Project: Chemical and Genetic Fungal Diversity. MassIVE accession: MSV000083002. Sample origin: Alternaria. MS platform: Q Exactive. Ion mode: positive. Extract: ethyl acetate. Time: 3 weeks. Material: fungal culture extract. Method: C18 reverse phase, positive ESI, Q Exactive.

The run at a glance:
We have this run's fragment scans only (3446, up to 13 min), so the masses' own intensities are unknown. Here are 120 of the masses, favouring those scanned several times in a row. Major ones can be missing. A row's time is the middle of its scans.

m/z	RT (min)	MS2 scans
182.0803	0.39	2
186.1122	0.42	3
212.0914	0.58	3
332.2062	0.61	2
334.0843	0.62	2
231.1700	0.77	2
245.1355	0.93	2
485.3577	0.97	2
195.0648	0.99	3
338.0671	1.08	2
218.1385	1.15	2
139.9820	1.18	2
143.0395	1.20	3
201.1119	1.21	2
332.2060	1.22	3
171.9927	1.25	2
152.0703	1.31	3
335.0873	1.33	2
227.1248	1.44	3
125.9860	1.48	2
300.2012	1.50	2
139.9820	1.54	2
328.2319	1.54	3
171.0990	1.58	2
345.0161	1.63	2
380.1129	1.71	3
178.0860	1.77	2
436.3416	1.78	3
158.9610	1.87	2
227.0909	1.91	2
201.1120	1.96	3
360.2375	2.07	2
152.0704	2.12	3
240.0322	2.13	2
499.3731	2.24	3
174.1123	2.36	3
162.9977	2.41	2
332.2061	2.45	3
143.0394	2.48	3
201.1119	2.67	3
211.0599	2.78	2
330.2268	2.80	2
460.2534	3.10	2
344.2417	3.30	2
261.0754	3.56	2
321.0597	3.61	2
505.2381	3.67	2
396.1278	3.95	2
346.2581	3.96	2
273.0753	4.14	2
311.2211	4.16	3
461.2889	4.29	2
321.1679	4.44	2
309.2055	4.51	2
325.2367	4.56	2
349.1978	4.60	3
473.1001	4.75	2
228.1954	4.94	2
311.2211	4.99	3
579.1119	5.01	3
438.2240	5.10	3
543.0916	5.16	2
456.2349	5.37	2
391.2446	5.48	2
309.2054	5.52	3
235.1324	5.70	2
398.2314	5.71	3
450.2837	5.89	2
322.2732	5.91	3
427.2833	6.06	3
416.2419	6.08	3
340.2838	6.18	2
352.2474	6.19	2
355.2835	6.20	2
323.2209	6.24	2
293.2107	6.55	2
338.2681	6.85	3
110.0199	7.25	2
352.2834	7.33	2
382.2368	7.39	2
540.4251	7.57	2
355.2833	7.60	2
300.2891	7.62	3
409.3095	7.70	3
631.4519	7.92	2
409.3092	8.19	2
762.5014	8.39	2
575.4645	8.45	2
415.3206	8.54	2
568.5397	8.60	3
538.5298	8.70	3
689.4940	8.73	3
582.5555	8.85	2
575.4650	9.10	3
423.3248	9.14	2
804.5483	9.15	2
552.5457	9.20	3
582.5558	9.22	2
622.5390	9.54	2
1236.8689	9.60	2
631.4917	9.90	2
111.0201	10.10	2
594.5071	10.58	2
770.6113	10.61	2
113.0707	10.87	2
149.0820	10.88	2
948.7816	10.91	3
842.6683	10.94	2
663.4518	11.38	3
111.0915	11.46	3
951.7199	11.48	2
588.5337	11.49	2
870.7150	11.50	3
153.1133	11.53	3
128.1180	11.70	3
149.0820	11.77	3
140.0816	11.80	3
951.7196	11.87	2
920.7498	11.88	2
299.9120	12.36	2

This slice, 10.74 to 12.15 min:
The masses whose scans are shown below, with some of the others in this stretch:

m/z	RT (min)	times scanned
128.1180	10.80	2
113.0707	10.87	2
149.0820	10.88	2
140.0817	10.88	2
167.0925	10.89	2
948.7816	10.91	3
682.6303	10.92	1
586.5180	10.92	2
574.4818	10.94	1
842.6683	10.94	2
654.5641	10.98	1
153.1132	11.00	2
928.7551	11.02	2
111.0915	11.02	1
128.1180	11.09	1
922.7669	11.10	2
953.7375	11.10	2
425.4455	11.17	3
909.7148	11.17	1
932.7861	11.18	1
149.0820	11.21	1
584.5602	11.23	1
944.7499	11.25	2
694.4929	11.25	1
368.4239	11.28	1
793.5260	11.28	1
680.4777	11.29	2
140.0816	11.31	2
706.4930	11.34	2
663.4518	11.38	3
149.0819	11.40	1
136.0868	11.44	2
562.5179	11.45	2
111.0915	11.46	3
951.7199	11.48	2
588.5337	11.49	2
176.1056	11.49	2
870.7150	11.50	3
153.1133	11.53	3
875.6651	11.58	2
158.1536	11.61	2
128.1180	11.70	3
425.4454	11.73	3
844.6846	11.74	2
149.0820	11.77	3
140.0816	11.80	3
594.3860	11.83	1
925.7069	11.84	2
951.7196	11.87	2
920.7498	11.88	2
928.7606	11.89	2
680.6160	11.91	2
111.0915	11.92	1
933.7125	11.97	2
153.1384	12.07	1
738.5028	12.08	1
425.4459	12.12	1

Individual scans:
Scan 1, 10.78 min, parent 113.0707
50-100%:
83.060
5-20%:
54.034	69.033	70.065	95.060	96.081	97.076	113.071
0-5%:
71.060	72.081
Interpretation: The ion is C5H9N2O+.
Peak formulas, by exact mass: 113.071 C5H9N2O+ (precursor) | 95.060 C5H7N2+ (loss of H2O) | 83.060 C4H7N2+ (loss of CH2O) | 71.060 C3H7N2+ (loss of C2H2O) | 70.065 C4H8N+ (loss of HNCO) | 69.033 C4H5O+ (loss of CH4N2) | 54.034 C3H4N+ (loss of C2H5NO)

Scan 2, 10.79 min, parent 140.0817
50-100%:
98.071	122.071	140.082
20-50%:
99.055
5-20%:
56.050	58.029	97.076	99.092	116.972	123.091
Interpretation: The ion is C6H10N3O+.
Peak formulas, by exact mass: 140.082 C6H10N3O+ (precursor) | 122.071 C6H8N3+ (loss of H2O) | 99.055 C4H7N2O+ (loss of C2H3N) | 98.071 C4H8N3+ (loss of C2H2O) | 97.076 C5H9N2+ (loss of HNCO) | 58.029 C2H4NO+ (loss of C4H6N2) | 56.050 C3H6N+ (loss of C3H4N2O)

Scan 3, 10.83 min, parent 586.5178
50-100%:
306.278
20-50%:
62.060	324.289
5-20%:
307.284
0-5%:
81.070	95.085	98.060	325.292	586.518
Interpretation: C38H68NO3+; most likely C38H67NO3 as [M+H]+. No structure assigned. Likely class: Fatty Acyls.
Ranked candidates for C38H67NO3 [M+H]+: 17% CCCCCC=CCC=CCCCCCCCC(=O)NCCOC(=O)CCCCCCCC=CCC=CCCCCC (in silico) | 14% CCCCCC=CCC=CCCCCCCCC(=O)N(CCO)C(=O)CCCCCCCC=CCC=CCCCCC | 69% not listed
Peak formulas, by exact mass: 586.518 C38H68NO3+ (precursor) | 324.289 C20H38NO2+ | 306.278 C20H36NO+ | 62.060 C2H8NO+

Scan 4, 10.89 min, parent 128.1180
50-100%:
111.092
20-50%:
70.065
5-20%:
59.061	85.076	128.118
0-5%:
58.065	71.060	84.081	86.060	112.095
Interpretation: The ion is C6H14N3+.
Ranked candidates for C6H13N3 [M+H]+: 10% 2-(2-methyl-4,5-dihydroimidazol-1-yl)ethanamine, CC1=NCCN1CCN | 90% not listed
Peak formulas, by exact mass: 128.118 C6H14N3+ (precursor) | 111.092 C6H11N2+ (loss of NH3) | 85.076 C4H9N2+ (loss of C2H5N) | 70.065 C4H8N+ (loss of C2H6N2) | 59.061 C2H7N2+ (loss of C4H7N)

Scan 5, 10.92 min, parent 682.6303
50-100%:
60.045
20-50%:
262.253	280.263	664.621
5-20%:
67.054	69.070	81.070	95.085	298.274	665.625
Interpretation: C42H84NO5+; most likely C42H83NO5 as [M+H]+. No structure assigned.
Peak formulas, by exact mass: 664.621 C42H82NO4+ (loss of H2O) | 298.274 C18H36NO2+ | 280.263 C18H34NO+ | 262.253 C18H32N+ | 95.085 C7H11+ | 81.070 C6H9+ | 69.070 C5H9+ | 67.054 C5H7+ | 60.045 C2H6NO+

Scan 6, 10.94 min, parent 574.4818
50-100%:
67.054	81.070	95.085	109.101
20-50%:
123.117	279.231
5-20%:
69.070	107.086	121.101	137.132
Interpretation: C36H64NO4+; most likely C36H60O4 as [M+NH4]+. No structure assigned.
Ranked candidates for C36H60O4 [M+NH4]+: 11% CCC=CCC=CCC=CCCCCCCCC(=O)OC(C=CCC=CCCCCC)CCCCCCC(=O)O | 4% CCC=CCC=CCC=CCCCCCCCC(=O)OC(C=CC=CCCCCCCCC(=O)O)CCCCC (in silico) | 3% CCC=CCC=CCC=CCCCCCCCC(=O)OC(C)CCCC=CCC=CCCCCCCCC(=O)O | 3% CCC=CCC=CCC=CCCCCCCCC(=O)OC(CCCCC=CCC=CCCCCC)CCC(=O)O | 79% not listed
Peak formulas, by exact mass: 279.231 C18H31O2+ | 137.132 C10H17+ | 123.117 C9H15+ | 109.101 C8H13+ | 107.086 C8H11+ | 95.085 C7H11+ | 81.070 C6H9+ | 69.070 C5H9+ | 67.054 C5H7+

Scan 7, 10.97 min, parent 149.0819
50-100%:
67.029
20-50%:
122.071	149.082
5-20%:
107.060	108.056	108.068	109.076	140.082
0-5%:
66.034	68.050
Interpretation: The ion is C7H9N4+.
Peak formulas, by exact mass: 149.082 C7H9N4+ (precursor) | 122.071 C6H8N3+ (loss of HCN) | 109.076 C6H9N2+ (loss of CN2) | 108.068 C6H8N2+• | 108.056 C5H6N3+ (loss of C2H3N) | 107.060 C6H7N2+ (loss of CH2N2) | 68.050 C4H6N+ (loss of C3H3N3) | 67.029 C3H3N2+ (loss of C4H6N2) | 66.034 C4H4N+ (loss of C3H5N3)

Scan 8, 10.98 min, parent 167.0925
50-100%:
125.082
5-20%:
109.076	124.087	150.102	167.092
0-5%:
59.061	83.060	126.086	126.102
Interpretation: C7H11N4O+; most likely C7H10N4O as [M+H]+. No structure assigned. Likely class: Organonitrogen compounds.
Ranked candidates for C7H10N4O [M+H]+: 6% CC(=O)Nc1nc(C)nc(C)n1 (in silico) | 5% CC(=O)Nc1nnc(C)c(C)n1 (in silico) | 4% N-[6-(methylamino)pyrimidin-4-yl]acetamide, CNc1cc(NC(C)=O)ncn1 | 85% not listed
Peak formulas, by exact mass: 167.092 C7H11N4O+ (precursor) | 125.082 C5H9N4+ (loss of C2H2O) | 124.087 C6H10N3+ (loss of HNCO) | 109.076 C6H9N2+ (loss of CH2N2O) | 83.060 C4H7N2+ (loss of C3H4N2O)

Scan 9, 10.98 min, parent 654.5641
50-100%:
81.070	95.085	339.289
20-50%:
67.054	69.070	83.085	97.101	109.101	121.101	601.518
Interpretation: The ion is C39H76NO6+.
Peak formulas, by exact mass: 601.518 C39H69O4+ (loss of 2 H2O + NH3) | 339.289 C21H39O3+ | 109.101 C8H13+ | 97.101 C7H13+ | 95.085 C7H11+ | 83.085 C6H11+ | 81.070 C6H9+ | 69.070 C5H9+ | 67.054 C5H7+

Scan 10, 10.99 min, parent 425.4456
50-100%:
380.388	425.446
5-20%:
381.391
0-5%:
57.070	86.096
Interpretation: [M+H]+ of C27H56N2O; probably N-[3-(dimethylamino)propyl]docosanamide, CCCCCCCCCCCCCCCCCCCCCC(=O)NCCCN(C)C or a near isomer.
Peak formulas, by exact mass: 425.446 C27H57N2O+ (precursor) | 380.388 C25H50NO+ (loss of C2H7N) | 86.096 C5H12N+

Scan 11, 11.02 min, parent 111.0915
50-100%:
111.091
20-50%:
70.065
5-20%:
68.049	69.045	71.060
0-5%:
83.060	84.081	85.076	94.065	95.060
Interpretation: The ion is C6H11N2+.
Peak formulas, by exact mass: 111.091 C6H11N2+ (precursor) | 95.060 C5H7N2+ (loss of CH4) | 94.065 C6H8N+ (loss of NH3) | 85.076 C4H9N2+ (loss of C2H2) | 84.081 C5H10N+ (loss of HCN) | 83.060 C4H7N2+ (loss of C2H4) | 71.060 C3H7N2+ (loss of C3H4) | 70.065 C4H8N+ (loss of C2H3N) | 69.045 C3H5N2+ (loss of C3H6) | 68.049 C4H6N+ (loss of C2H5N)

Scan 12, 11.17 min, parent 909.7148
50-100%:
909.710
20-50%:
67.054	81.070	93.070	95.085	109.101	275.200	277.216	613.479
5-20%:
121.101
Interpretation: Tentative composition C55H98NaO8+.
Peak formulas, by exact mass: 909.710 C55H98NaO8+ (precursor) | 613.479 C37H66NaO5+ | 277.216 C18H29O2+ | 275.200 C18H27O2+ | 109.101 C8H13+ | 95.085 C7H11+ | 93.070 C7H9+ | 81.070 C6H9+ | 67.054 C5H7+

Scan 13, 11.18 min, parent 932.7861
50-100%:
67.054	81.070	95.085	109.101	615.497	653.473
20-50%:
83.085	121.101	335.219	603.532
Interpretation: Tentative composition C57H106NO8+.
Peak formulas, by exact mass: 615.497 C39H67O5+ | 603.532 C39H71O4+ | 109.101 C8H13+ | 95.085 C7H11+ | 83.085 C6H11+ | 81.070 C6H9+ | 67.054 C5H7+

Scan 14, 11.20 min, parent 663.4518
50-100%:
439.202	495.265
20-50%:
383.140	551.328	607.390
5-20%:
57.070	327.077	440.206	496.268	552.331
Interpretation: Tris(2,4-di-tert-butylphenyl)phosphate, C42H63O4P, [M+H]+, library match (level 2). SMILES CC(C)(C)c1ccc(OP(=O)(Oc2ccc(C(C)(C)C)cc2C(C)(C)C)Oc2ccc(C(C)(C)C)cc2C(C)(C)C)c(C(C)(C)C)c1. (Organic acids and derivatives > Organic phosphoric acids and derivatives).
Peak formulas, by exact mass: 607.390 C38H56O4P+ (loss of C4H8) | 551.328 C34H48O4P+ (loss of C8H16) | 495.265 C30H40O4P+ (loss of C12H24) | 439.202 C26H32O4P+ | 383.140 C22H24O4P+ | 327.077 C18H16O4P+

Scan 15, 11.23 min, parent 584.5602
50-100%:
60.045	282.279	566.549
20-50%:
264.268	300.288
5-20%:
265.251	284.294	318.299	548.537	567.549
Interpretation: C36H74NO4+; most likely C36H73NO4 as [M+H]+. No structure assigned.
Peak formulas, by exact mass: 566.549 C36H72NO3+ (loss of H2O) | 318.299 C18H40NO3+ | 300.288 C18H38NO2+ | 284.294 C18H38NO+ | 282.279 C18H36NO+ | 264.268 C18H34N+ | 60.045 C2H6NO+

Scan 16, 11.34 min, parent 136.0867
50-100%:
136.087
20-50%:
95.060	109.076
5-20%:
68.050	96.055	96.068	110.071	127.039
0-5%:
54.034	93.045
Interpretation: The ion is C7H10N3+.
Peak formulas, by exact mass: 136.087 C7H10N3+ (precursor) | 110.071 C5H8N3+ (loss of C2H2) | 109.076 C6H9N2+ (loss of HCN) | 96.055 C4H6N3+ (loss of C3H4) | 95.060 C5H7N2+ (loss of C2H3N) | 93.045 C5H5N2+ (loss of C2H5N) | 68.050 C4H6N+ (loss of C3H4N2) | 54.034 C3H4N+ (loss of C4H6N2)

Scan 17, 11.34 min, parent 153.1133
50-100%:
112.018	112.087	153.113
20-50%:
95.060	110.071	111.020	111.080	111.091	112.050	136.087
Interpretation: The ion is C7H13N4+.
Peak formulas, by exact mass: 153.113 C7H13N4+ (precursor) | 136.087 C7H10N3+ (loss of NH3) | 112.087 C5H10N3+ (loss of C2H3N) | 111.091 C6H11N2+ (loss of CH2N2) | 110.071 C5H8N3+ (loss of C2H5N) | 95.060 C5H7N2+ (loss of C2H6N2)

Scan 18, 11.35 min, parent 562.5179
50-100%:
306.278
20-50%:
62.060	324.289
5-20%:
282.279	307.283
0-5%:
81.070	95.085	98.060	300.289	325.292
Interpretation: C36H68NO3+; most likely C36H67NO3 as [M+H]+. No structure assigned. Likely class: Fatty Acyls.
Ranked candidates for C36H67NO3 [M+H]+: 15% CCCCCC=CCC=CCCCCCCCC(=O)NCCOC(=O)CCCCCCCCCCCCCCC (in silico) | 7% N-hexadecanoyl-N-(2-hydroxyethyl)octadeca-9,12-dienamide, CCCCCC=CCC=CCCCCCCCC(=O)N(CCO)C(=O)CCCCCCCCCCCCCCC | 6% 2-(hexadecanoylamino)ethyl (9Z,12Z)-octadeca-9,12-dienoate, CCCCCC=CCC=CCCCCCCCC(=O)OCCNC(=O)CCCCCCCCCCCCCCC | 72% not listed
Peak formulas, by exact mass: 324.289 C20H38NO2+ | 306.278 C20H36NO+ | 282.279 C18H36NO+ | 62.060 C2H8NO+

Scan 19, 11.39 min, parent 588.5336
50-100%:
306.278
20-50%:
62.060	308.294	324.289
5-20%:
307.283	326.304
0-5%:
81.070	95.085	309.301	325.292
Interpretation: C38H70NO3+; most likely C38H69NO3 as [M+H]+. No structure assigned. Likely class: Fatty Acyls.
Ranked candidates for C38H69NO3 [M+H]+: 19% CCCCCC=CCC=CCCCCCCCC(=O)NCCOC(=O)CCCCCCCC=CCCCCCCCC (in silico) | 81% not listed
Peak formulas, by exact mass: 326.304 C20H40NO2+ | 324.289 C20H38NO2+ | 308.294 C20H38NO+ | 306.278 C20H36NO+ | 62.060 C2H8NO+

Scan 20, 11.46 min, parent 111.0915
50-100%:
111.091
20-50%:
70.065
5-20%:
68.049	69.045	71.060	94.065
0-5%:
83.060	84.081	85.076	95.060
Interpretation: The ion is C6H11N2+.
Peak formulas, by exact mass: 111.091 C6H11N2+ (precursor) | 95.060 C5H7N2+ (loss of CH4) | 94.065 C6H8N+ (loss of NH3) | 85.076 C4H9N2+ (loss of C2H2) | 84.081 C5H10N+ (loss of HCN) | 83.060 C4H7N2+ (loss of C2H4) | 71.060 C3H7N2+ (loss of C3H4) | 70.065 C4H8N+ (loss of C2H3N) | 69.045 C3H5N2+ (loss of C3H6) | 68.049 C4H6N+ (loss of C2H5N)

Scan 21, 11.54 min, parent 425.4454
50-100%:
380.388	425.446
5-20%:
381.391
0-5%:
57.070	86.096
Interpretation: [M+H]+ of C27H56N2O; probably N-[3-(dimethylamino)propyl]docosanamide, CCCCCCCCCCCCCCCCCCCCCC(=O)NCCCN(C)C or a near isomer.
Peak formulas, by exact mass: 425.446 C27H57N2O+ (precursor) | 380.388 C25H50NO+ (loss of C2H7N)

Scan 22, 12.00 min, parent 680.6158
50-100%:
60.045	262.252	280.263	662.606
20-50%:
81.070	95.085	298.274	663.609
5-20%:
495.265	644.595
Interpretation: C42H82NO5+; most likely C42H81NO5 as [M+H]+. No structure assigned.
Peak formulas, by exact mass: 662.606 C42H80NO4+ (loss of H2O) | 644.595 C42H78NO3+ (loss of 2 H2O) | 298.274 C18H36NO2+ | 280.263 C18H34NO+ | 262.252 C18H32N+ | 95.085 C7H11+ | 81.070 C6H9+ | 60.045 C2H6NO+

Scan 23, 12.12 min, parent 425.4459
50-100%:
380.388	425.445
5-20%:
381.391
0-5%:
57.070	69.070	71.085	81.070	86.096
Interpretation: [M+H]+ of C27H56N2O; probably N-[3-(dimethylamino)propyl]docosanamide, CCCCCCCCCCCCCCCCCCCCCC(=O)NCCCN(C)C or a near isomer.
Peak formulas, by exact mass: 425.445 C27H57N2O+ (precursor) | 380.388 C25H50NO+ (loss of C2H7N)

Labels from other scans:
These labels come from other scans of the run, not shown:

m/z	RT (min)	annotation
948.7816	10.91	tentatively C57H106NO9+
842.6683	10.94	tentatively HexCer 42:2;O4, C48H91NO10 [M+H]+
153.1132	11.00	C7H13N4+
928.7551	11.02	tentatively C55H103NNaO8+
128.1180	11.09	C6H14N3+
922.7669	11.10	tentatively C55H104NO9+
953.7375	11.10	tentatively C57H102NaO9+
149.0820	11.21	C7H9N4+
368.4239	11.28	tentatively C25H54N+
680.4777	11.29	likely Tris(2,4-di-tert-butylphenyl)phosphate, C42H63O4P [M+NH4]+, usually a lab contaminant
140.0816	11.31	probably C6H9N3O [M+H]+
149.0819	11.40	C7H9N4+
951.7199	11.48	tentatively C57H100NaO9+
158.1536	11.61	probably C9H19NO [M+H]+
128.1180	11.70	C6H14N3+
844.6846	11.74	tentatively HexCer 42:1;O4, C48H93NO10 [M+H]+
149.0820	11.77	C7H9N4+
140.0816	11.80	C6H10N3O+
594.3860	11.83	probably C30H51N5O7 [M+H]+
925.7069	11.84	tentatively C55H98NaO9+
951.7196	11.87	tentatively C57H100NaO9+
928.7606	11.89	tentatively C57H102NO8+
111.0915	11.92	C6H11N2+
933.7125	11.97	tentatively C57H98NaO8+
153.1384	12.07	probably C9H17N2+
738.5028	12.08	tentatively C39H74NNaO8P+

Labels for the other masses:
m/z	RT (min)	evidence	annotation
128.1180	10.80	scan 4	C6H14N3+
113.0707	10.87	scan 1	C5H9N2O+
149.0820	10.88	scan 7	C7H9N4+
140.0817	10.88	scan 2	C6H10N3O+
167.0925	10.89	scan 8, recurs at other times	probably C7H10N4O [M+H]+ (perhaps background, or a peak's tail)
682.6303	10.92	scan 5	probably C42H83NO5 [M+H]+
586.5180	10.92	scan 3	probably C38H67NO3 [M+H]+
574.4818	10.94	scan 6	probably C36H60O4 [M+NH4]+
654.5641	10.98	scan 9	C39H76NO6+
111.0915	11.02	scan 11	C6H11N2+
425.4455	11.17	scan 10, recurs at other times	likely N-[3-(dimethylamino)propyl]docosanamide or an isomer, C27H56N2O [M+H]+, usually a lab contaminant (perhaps background, or a peak's tail)
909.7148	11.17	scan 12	tentatively C55H98NaO8+
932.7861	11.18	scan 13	tentatively C57H106NO8+
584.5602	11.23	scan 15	probably C36H73NO4 [M+H]+
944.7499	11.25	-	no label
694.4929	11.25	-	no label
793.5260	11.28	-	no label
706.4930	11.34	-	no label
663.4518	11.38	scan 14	putatively Tris(2,4-di-tert-butylphenyl)phosphate, C42H63O4P [M+H]+, usually a lab contaminant
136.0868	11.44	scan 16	C7H10N3+
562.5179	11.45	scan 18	probably C36H67NO3 [M+H]+
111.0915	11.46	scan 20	C6H11N2+
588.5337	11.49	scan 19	probably C38H69NO3 [M+H]+
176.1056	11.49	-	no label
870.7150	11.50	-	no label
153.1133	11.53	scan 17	C7H13N4+
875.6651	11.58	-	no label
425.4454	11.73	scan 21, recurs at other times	likely N-[3-(dimethylamino)propyl]docosanamide or an isomer, C27H56N2O [M+H]+, usually a lab contaminant (perhaps background, or a peak's tail)
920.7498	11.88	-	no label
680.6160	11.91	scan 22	probably C42H81NO5 [M+H]+
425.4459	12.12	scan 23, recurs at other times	likely N-[3-(dimethylamino)propyl]docosanamide or an isomer, C27H56N2O [M+H]+, usually a lab contaminant (perhaps background, or a peak's tail)